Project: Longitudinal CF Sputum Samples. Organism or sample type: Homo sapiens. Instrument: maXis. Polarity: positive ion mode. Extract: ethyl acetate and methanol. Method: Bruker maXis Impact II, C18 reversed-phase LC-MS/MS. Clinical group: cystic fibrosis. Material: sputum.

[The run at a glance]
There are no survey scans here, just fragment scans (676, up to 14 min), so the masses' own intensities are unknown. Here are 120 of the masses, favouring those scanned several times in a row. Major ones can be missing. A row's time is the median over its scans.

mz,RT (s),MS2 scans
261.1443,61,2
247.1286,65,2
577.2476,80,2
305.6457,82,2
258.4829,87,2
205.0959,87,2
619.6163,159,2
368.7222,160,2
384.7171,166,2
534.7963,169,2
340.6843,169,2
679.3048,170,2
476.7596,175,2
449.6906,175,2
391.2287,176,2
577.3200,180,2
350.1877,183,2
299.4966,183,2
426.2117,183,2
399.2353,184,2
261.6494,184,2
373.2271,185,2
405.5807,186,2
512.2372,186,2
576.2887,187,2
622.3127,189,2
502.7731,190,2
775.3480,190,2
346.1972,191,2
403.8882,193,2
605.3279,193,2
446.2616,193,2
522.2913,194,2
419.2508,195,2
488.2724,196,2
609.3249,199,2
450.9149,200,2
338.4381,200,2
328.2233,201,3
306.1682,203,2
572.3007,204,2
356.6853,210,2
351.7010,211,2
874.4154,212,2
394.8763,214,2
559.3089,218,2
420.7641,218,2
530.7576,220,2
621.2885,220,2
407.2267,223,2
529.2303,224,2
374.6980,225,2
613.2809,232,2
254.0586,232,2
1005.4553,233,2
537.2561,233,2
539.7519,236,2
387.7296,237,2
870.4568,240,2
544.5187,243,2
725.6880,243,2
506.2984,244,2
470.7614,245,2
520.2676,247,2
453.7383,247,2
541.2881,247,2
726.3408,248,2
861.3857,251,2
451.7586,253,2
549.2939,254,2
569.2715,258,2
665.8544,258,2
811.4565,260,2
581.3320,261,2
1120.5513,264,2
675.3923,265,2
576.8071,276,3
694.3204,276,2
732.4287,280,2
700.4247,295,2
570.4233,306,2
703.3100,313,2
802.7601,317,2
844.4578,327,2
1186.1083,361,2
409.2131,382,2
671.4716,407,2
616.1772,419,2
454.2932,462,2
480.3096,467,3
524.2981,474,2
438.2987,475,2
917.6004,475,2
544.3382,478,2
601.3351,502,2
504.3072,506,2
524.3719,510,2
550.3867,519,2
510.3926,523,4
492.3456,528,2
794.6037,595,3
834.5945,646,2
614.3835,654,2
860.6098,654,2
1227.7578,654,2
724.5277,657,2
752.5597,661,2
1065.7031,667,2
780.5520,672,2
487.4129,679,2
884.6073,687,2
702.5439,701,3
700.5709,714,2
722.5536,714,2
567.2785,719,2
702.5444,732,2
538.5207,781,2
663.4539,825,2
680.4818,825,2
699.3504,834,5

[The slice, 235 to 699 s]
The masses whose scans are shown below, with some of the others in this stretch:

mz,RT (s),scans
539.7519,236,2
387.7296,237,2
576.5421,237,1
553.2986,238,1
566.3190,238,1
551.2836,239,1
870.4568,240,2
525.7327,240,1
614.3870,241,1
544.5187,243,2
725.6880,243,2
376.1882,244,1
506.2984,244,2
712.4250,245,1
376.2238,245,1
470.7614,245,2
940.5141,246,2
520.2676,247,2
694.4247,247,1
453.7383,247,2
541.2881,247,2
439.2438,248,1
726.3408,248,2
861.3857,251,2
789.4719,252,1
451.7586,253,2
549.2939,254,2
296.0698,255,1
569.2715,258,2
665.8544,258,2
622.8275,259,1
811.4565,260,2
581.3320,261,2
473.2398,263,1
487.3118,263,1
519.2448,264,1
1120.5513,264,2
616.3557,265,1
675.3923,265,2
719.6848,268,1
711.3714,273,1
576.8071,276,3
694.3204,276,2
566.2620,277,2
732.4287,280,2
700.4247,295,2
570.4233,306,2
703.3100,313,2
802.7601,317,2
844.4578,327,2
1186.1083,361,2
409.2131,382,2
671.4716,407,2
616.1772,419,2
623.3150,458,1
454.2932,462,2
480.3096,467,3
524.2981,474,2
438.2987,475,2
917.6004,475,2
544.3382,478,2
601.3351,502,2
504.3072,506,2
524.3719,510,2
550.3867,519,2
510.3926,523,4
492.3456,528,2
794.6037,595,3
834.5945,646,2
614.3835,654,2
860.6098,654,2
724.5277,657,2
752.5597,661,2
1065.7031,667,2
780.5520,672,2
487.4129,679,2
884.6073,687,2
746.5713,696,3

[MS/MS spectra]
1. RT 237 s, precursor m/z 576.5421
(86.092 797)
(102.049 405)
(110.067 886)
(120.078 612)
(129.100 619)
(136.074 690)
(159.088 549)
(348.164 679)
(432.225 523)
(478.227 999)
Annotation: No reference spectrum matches. Formula: undetermined.

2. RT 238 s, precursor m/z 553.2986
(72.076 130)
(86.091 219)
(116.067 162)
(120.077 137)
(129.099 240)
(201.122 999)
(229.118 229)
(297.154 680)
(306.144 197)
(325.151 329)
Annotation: Tentative composition C25H41N6O8+. This spectrum alone may not be enough to confirm it.
Fragment ions:
- 306.144 = C15H20N3O4+
- 201.122 = C9H17N2O3+

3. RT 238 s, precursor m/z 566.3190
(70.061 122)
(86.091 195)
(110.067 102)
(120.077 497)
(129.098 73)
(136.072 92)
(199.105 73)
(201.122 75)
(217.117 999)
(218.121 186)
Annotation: Likely formula C27H43N5O8 ([M+H]+, ion C27H44N5O8+). A better scan would help confirm this.
Chance of each structure for C27H43N5O8 [M+H]+:
- CC(C)CC(N)C(=O)NC(CO)C(=O)NC(CC(C)C)C(=O)NC(Cc1ccc(O)cc1)C(=O)NC(C)C(=O)O: 7%
- CC(C)CC(NC(=O)C(N)CO)C(=O)NC(CC(C)C)C(=O)NC(Cc1ccc(O)cc1)C(=O)NC(C)C(=O)O (in silico): 4%
- something else: 89%
Fragment ions:
- 217.117 = C9H17N2O4+
- 136.072 = C3H10N3O3+

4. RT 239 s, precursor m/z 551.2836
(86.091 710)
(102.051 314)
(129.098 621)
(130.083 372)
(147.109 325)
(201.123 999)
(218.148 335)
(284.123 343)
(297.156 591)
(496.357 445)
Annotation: Tentative composition C25H39N6O8+. A better scan would help confirm this.

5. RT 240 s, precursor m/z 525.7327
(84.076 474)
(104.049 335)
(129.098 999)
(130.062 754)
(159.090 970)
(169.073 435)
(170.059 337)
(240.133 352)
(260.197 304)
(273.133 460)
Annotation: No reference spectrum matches. Formula: undetermined. Small ions: 104.049 C7H6N+.

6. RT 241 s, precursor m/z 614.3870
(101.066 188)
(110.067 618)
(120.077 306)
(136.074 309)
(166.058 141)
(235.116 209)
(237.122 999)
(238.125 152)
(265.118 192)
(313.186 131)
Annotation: Likely formula C28H51N7O8 ([M+H]+, ion C28H52N7O8+). Likely class: Carboxylic acids and derivatives. A better scan would help confirm this.
Fragment ions:
- 237.122 = C12H17N2O3+

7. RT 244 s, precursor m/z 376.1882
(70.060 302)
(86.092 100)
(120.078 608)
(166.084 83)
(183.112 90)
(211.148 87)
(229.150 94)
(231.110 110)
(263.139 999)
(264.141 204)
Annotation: Tentative composition C19H26N3O5+. This ion alone may not settle the call.
Fragment ions:
- 263.139 = C14H19N2O3+ (loss of C5H7NO2)
- 211.148 = C16H19+ (loss of C3H7N3O5)
- 183.112 = C9H15N2O2+ (loss of C10H11NO3)

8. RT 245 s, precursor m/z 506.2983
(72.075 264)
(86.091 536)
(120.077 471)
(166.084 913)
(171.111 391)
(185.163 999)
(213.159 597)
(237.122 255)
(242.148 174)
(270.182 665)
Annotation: Likely formula C25H39N5O6 ([M+H]+, ion C25H40N5O6+).
Fragment ions:
- 237.122 = C12H17N2O3+
- 213.159 = C11H21N2O2+
- 166.084 = C7H10N4O+•

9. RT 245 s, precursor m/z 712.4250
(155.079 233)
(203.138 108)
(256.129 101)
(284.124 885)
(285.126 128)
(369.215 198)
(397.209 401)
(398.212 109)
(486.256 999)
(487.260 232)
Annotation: Likely formula C33H57N7O10 ([M+H]+, ion C33H58N7O10+). Likely class: Carboxylic acids and derivatives.
Fragment ions:
- 256.129 = C11H18N3O4+
- 203.138 = C9H19N2O3+
- 155.079 = C5H9N5O+•

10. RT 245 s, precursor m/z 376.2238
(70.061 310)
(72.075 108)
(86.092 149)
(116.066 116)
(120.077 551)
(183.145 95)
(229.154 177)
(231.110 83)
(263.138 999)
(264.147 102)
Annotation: Likely formula C20H29N3O4 ([M+H]+, ion C20H30N3O4+).
Chance of each structure for C20H29N3O4 [M+H]+:
- Ile-Pro-Phe, CCC(C)C(N)C(=O)N1CCCC1C(=O)NC(Cc1ccccc1)C(=O)O: 7%
- Leu-Pro-Phe, CC(C)CC(N)C(=O)N1CCCC1C(=O)NC(Cc1ccccc1)C(=O)O: 6%
- something else: 87%
Fragment ions:
- 263.138 = C14H19N2O3+ (loss of C6H11NO)
- 229.154 = C11H21N2O3+ (loss of C9H9NO)

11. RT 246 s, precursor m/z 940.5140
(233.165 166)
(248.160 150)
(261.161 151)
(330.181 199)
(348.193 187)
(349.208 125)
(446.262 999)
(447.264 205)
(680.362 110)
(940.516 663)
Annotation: Tentative composition C46H70N9O12+.
Fragment ions:
- 940.516 = C46H70N9O12+ (precursor)
- 330.181 = C18H24N3O3+
- 233.165 = C14H21N2O+

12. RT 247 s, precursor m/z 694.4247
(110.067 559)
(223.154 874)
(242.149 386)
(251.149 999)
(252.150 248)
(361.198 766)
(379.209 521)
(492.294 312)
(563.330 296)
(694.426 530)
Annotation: Likely formula C32H55N9O8 ([M+H]+, ion C32H56N9O8+).
Fragment ions:
- 694.426 = C32H56N9O8+ (precursor)
- 361.198 = C17H25N6O3+
- 251.149 = C12H19N4O2+
- 242.149 = C11H20N3O3+

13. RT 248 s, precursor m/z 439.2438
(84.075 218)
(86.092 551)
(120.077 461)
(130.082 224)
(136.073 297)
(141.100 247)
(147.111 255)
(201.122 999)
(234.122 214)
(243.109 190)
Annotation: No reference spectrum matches. Formula: undetermined.

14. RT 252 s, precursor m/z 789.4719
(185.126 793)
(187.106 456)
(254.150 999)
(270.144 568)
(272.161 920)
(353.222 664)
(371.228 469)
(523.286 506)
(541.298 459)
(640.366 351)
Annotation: [M+H]+ of C35H64N8O12; a weak lead is CC(C)CC(N)C(=O)NC(C)C(=O)NC(CO)C(=O)NC(C(=O)NC(CO)C(=O)NC(C(=O)NC(C(=O)NC(CC(C)C)C(=O)O)C(C)C)C(C)O)C(C)C or something close to it.
Chance of each structure for C35H64N8O12 [M+H]+:
- CC(C)CC(N)C(=O)NC(C)C(=O)NC(CO)C(=O)NC(C(=O)NC(CO)C(=O)NC(C(=O)NC(C(=O)NC(CC(C)C)C(=O)O)C(C)C)C(C)O)C(C)C: 36%
- something else: 64%
Fragment ions:
- 353.222 = C22H29N2O2+
- 272.161 = C13H18N7+
- 254.150 = C12H20N3O3+

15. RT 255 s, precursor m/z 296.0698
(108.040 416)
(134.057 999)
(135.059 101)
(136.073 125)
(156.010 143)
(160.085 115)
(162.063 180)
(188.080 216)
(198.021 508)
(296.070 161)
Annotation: Acetyl-sulfamethoxazole, C12H13N3O4S, [M+H]+, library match (level 2). SMILES CC(=O)Nc1ccc(S(=O)(=O)Nc2cc(C)on2)cc1.
Fragment ions:
- 296.070 = C12H14N3O4S+ (precursor)
- 198.021 = C8H8NO3S+ (piece *S(=O)(=O)c1ccc(NC(C)=O)cc1)

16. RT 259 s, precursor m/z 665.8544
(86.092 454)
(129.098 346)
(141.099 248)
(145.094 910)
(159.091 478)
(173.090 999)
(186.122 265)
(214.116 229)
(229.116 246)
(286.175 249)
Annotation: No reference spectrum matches. Formula: undetermined. Small ions: 159.091 C10H11N2+.

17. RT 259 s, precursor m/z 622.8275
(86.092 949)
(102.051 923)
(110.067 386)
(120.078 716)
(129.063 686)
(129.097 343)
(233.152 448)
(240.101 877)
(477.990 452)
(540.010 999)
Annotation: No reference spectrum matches. Formula: undetermined.

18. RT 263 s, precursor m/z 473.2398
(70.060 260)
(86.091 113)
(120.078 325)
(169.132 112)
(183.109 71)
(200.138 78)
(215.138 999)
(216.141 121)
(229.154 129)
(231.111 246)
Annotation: The ion is C24H33N4O6+.
Fragment ions:
- 231.111 = C13H15N2O2+
- 229.154 = C11H21N2O3+
- 215.138 = C10H19N2O3+
- 183.109 = C4H15N4O4+
- 169.132 = C9H17N2O+

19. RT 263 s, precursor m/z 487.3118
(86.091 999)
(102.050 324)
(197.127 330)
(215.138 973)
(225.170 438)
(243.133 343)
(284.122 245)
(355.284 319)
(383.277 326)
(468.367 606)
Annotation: Likely formula C23H42N4O7 ([M+H]+, ion C23H43N4O7+).

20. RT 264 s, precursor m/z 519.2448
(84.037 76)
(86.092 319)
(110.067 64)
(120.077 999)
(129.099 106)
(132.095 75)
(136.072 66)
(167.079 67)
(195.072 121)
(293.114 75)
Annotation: Likely formula C25H34N4O8 ([M+H]+, ion C25H35N4O8+). Likely class: Polypeptides. A better scan would help confirm this.
Chance of each structure for C25H34N4O8 [M+H]+:
- CC(C)CC(NC(=O)C(Cc1ccccc1)NC(=O)C(CCC(=O)O)NC(=O)C1CCC(=O)N1)C(=O)O (in silico): 14%
- something else: 86%
Fragment ions:
- 195.072 = C4H11N4O5+

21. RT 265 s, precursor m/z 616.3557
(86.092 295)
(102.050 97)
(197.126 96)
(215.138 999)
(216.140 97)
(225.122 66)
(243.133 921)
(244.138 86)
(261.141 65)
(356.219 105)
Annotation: Likely formula C28H49N5O10 ([M+H]+, ion C28H50N5O10+).
Fragment ions:
- 356.219 = C19H32O6+•
- 243.133 = C11H19N2O4+
- 225.122 = C11H17N2O3+
- 215.138 = C10H19N2O3+

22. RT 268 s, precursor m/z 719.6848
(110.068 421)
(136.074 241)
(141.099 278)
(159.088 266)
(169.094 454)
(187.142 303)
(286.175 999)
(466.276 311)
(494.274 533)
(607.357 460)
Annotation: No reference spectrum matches. Formula: undetermined.

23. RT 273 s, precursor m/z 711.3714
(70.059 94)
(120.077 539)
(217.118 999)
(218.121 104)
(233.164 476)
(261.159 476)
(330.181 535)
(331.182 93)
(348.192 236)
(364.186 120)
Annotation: Likely formula C36H50N6O9 ([M+H]+, ion C36H51N6O9+).
Fragment ions:
- 364.186 = C18H26N3O5+
- 261.159 = C15H21N2O2+
- 233.164 = C14H21N2O+
- 217.118 = C9H17N2O4+

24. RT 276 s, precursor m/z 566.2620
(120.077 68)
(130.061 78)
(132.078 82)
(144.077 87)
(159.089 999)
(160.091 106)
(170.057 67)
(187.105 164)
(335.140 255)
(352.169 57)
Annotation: Likely formula C29H35N5O7 ([M+H]+, ion C29H36N5O7+).
Chance of each structure for C29H35N5O7 [M+H]+:
- CC(C)C(NC(=O)C(N)CC(=O)O)C(=O)NC(Cc1c[nH]c2ccccc12)C(=O)NC(Cc1ccccc1)C(=O)O (in silico): 13%
- CC(C)C(N)C(=O)NC(CC(=O)O)C(=O)NC(Cc1c[nH]c2ccccc12)C(=O)NC(Cc1ccccc1)C(=O)O (in silico): 5%
- something else: 82%
Fragment ions:
- 352.169 = C25H22NO+
- 144.077 = C5H10N3O2+
- 130.061 = C4H8N3O2+

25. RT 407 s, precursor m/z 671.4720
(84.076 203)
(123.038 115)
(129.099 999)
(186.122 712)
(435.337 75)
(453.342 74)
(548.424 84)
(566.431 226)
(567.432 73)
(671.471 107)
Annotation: Tentative composition C33H63N6O8+. A better scan would help confirm this.

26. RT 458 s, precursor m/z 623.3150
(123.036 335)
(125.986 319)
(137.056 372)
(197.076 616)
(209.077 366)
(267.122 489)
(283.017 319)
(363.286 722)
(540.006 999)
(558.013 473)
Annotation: Tentative composition C27H53NaO12P+. This ion alone may not settle the call.
Fragment ions:
- 363.286 = C21H40NaO3+
- 283.017 = C6H13NaO9P+
- 267.122 = C14H19O5+
- 137.056 = C6H10NaO2+

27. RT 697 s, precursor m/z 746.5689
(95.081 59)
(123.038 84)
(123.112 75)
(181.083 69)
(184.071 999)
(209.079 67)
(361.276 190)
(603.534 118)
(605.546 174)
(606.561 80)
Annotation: Tentative composition C41H81NO8P+.

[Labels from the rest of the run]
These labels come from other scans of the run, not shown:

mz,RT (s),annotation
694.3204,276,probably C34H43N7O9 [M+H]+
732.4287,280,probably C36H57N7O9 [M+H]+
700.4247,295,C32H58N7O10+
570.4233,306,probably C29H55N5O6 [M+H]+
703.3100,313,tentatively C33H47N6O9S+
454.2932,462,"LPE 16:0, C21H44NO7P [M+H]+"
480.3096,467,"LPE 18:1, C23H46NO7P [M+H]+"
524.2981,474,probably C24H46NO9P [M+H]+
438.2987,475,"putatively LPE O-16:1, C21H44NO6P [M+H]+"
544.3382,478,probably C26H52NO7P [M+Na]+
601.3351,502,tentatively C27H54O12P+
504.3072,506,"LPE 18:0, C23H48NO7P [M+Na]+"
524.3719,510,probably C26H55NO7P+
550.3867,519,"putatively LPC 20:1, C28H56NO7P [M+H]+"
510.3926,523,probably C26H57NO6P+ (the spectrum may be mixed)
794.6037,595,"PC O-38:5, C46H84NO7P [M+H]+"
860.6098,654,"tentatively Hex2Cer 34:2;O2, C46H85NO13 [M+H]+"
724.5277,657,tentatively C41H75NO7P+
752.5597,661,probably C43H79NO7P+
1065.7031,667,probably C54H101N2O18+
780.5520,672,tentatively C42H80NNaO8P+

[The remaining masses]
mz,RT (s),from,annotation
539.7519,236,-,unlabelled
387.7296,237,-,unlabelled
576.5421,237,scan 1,unlabelled
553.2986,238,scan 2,tentatively C25H41N6O8+
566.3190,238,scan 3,probably C27H43N5O8 [M+H]+
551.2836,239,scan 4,tentatively C25H39N6O8+
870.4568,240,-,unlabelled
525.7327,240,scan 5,unlabelled
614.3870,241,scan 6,probably C28H51N7O8 [M+H]+
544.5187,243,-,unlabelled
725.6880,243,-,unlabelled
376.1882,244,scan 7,tentatively C19H26N3O5+
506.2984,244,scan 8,probably C25H39N5O6 [M+H]+
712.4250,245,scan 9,probably C33H57N7O10 [M+H]+
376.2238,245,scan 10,probably C20H29N3O4 [M+H]+
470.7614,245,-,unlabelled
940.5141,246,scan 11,tentatively C46H70N9O12+
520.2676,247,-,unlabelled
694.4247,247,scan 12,probably C32H55N9O8 [M+H]+
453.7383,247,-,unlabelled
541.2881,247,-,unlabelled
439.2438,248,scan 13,unlabelled
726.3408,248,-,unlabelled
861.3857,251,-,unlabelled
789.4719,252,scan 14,"tentatively CC(C)CC(N)C(=O)NC(C)C(=O)NC(CO)C(=O)NC(C(=O)NC(CO)C(=O)NC(C(=O)NC(C(=O)NC(CC(C)C)C(=O)O)C(C)C)C(C)O)C(C)C or an isomer, C35H64N8O12 [M+H]+"
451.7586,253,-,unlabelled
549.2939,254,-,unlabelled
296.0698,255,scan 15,"putatively Acetyl-sulfamethoxazole, C12H13N3O4S [M+H]+"
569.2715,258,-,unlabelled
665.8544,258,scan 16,unlabelled
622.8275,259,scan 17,unlabelled
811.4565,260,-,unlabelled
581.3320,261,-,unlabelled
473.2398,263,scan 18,C24H33N4O6+
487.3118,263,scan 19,probably C23H42N4O7 [M+H]+
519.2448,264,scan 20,probably C25H34N4O8 [M+H]+
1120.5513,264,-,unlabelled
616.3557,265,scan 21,probably C28H49N5O10 [M+H]+
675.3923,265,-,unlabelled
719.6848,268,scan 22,unlabelled
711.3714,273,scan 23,probably C36H50N6O9 [M+H]+
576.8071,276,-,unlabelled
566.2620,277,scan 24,probably C29H35N5O7 [M+H]+
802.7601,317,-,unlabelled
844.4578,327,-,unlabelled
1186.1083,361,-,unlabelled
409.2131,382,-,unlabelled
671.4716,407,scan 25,tentatively C33H63N6O8+
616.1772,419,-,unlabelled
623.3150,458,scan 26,tentatively C27H53NaO12P+
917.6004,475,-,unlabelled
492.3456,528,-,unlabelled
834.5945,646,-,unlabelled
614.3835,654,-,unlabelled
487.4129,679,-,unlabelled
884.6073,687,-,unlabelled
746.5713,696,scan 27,tentatively C41H81NO8P+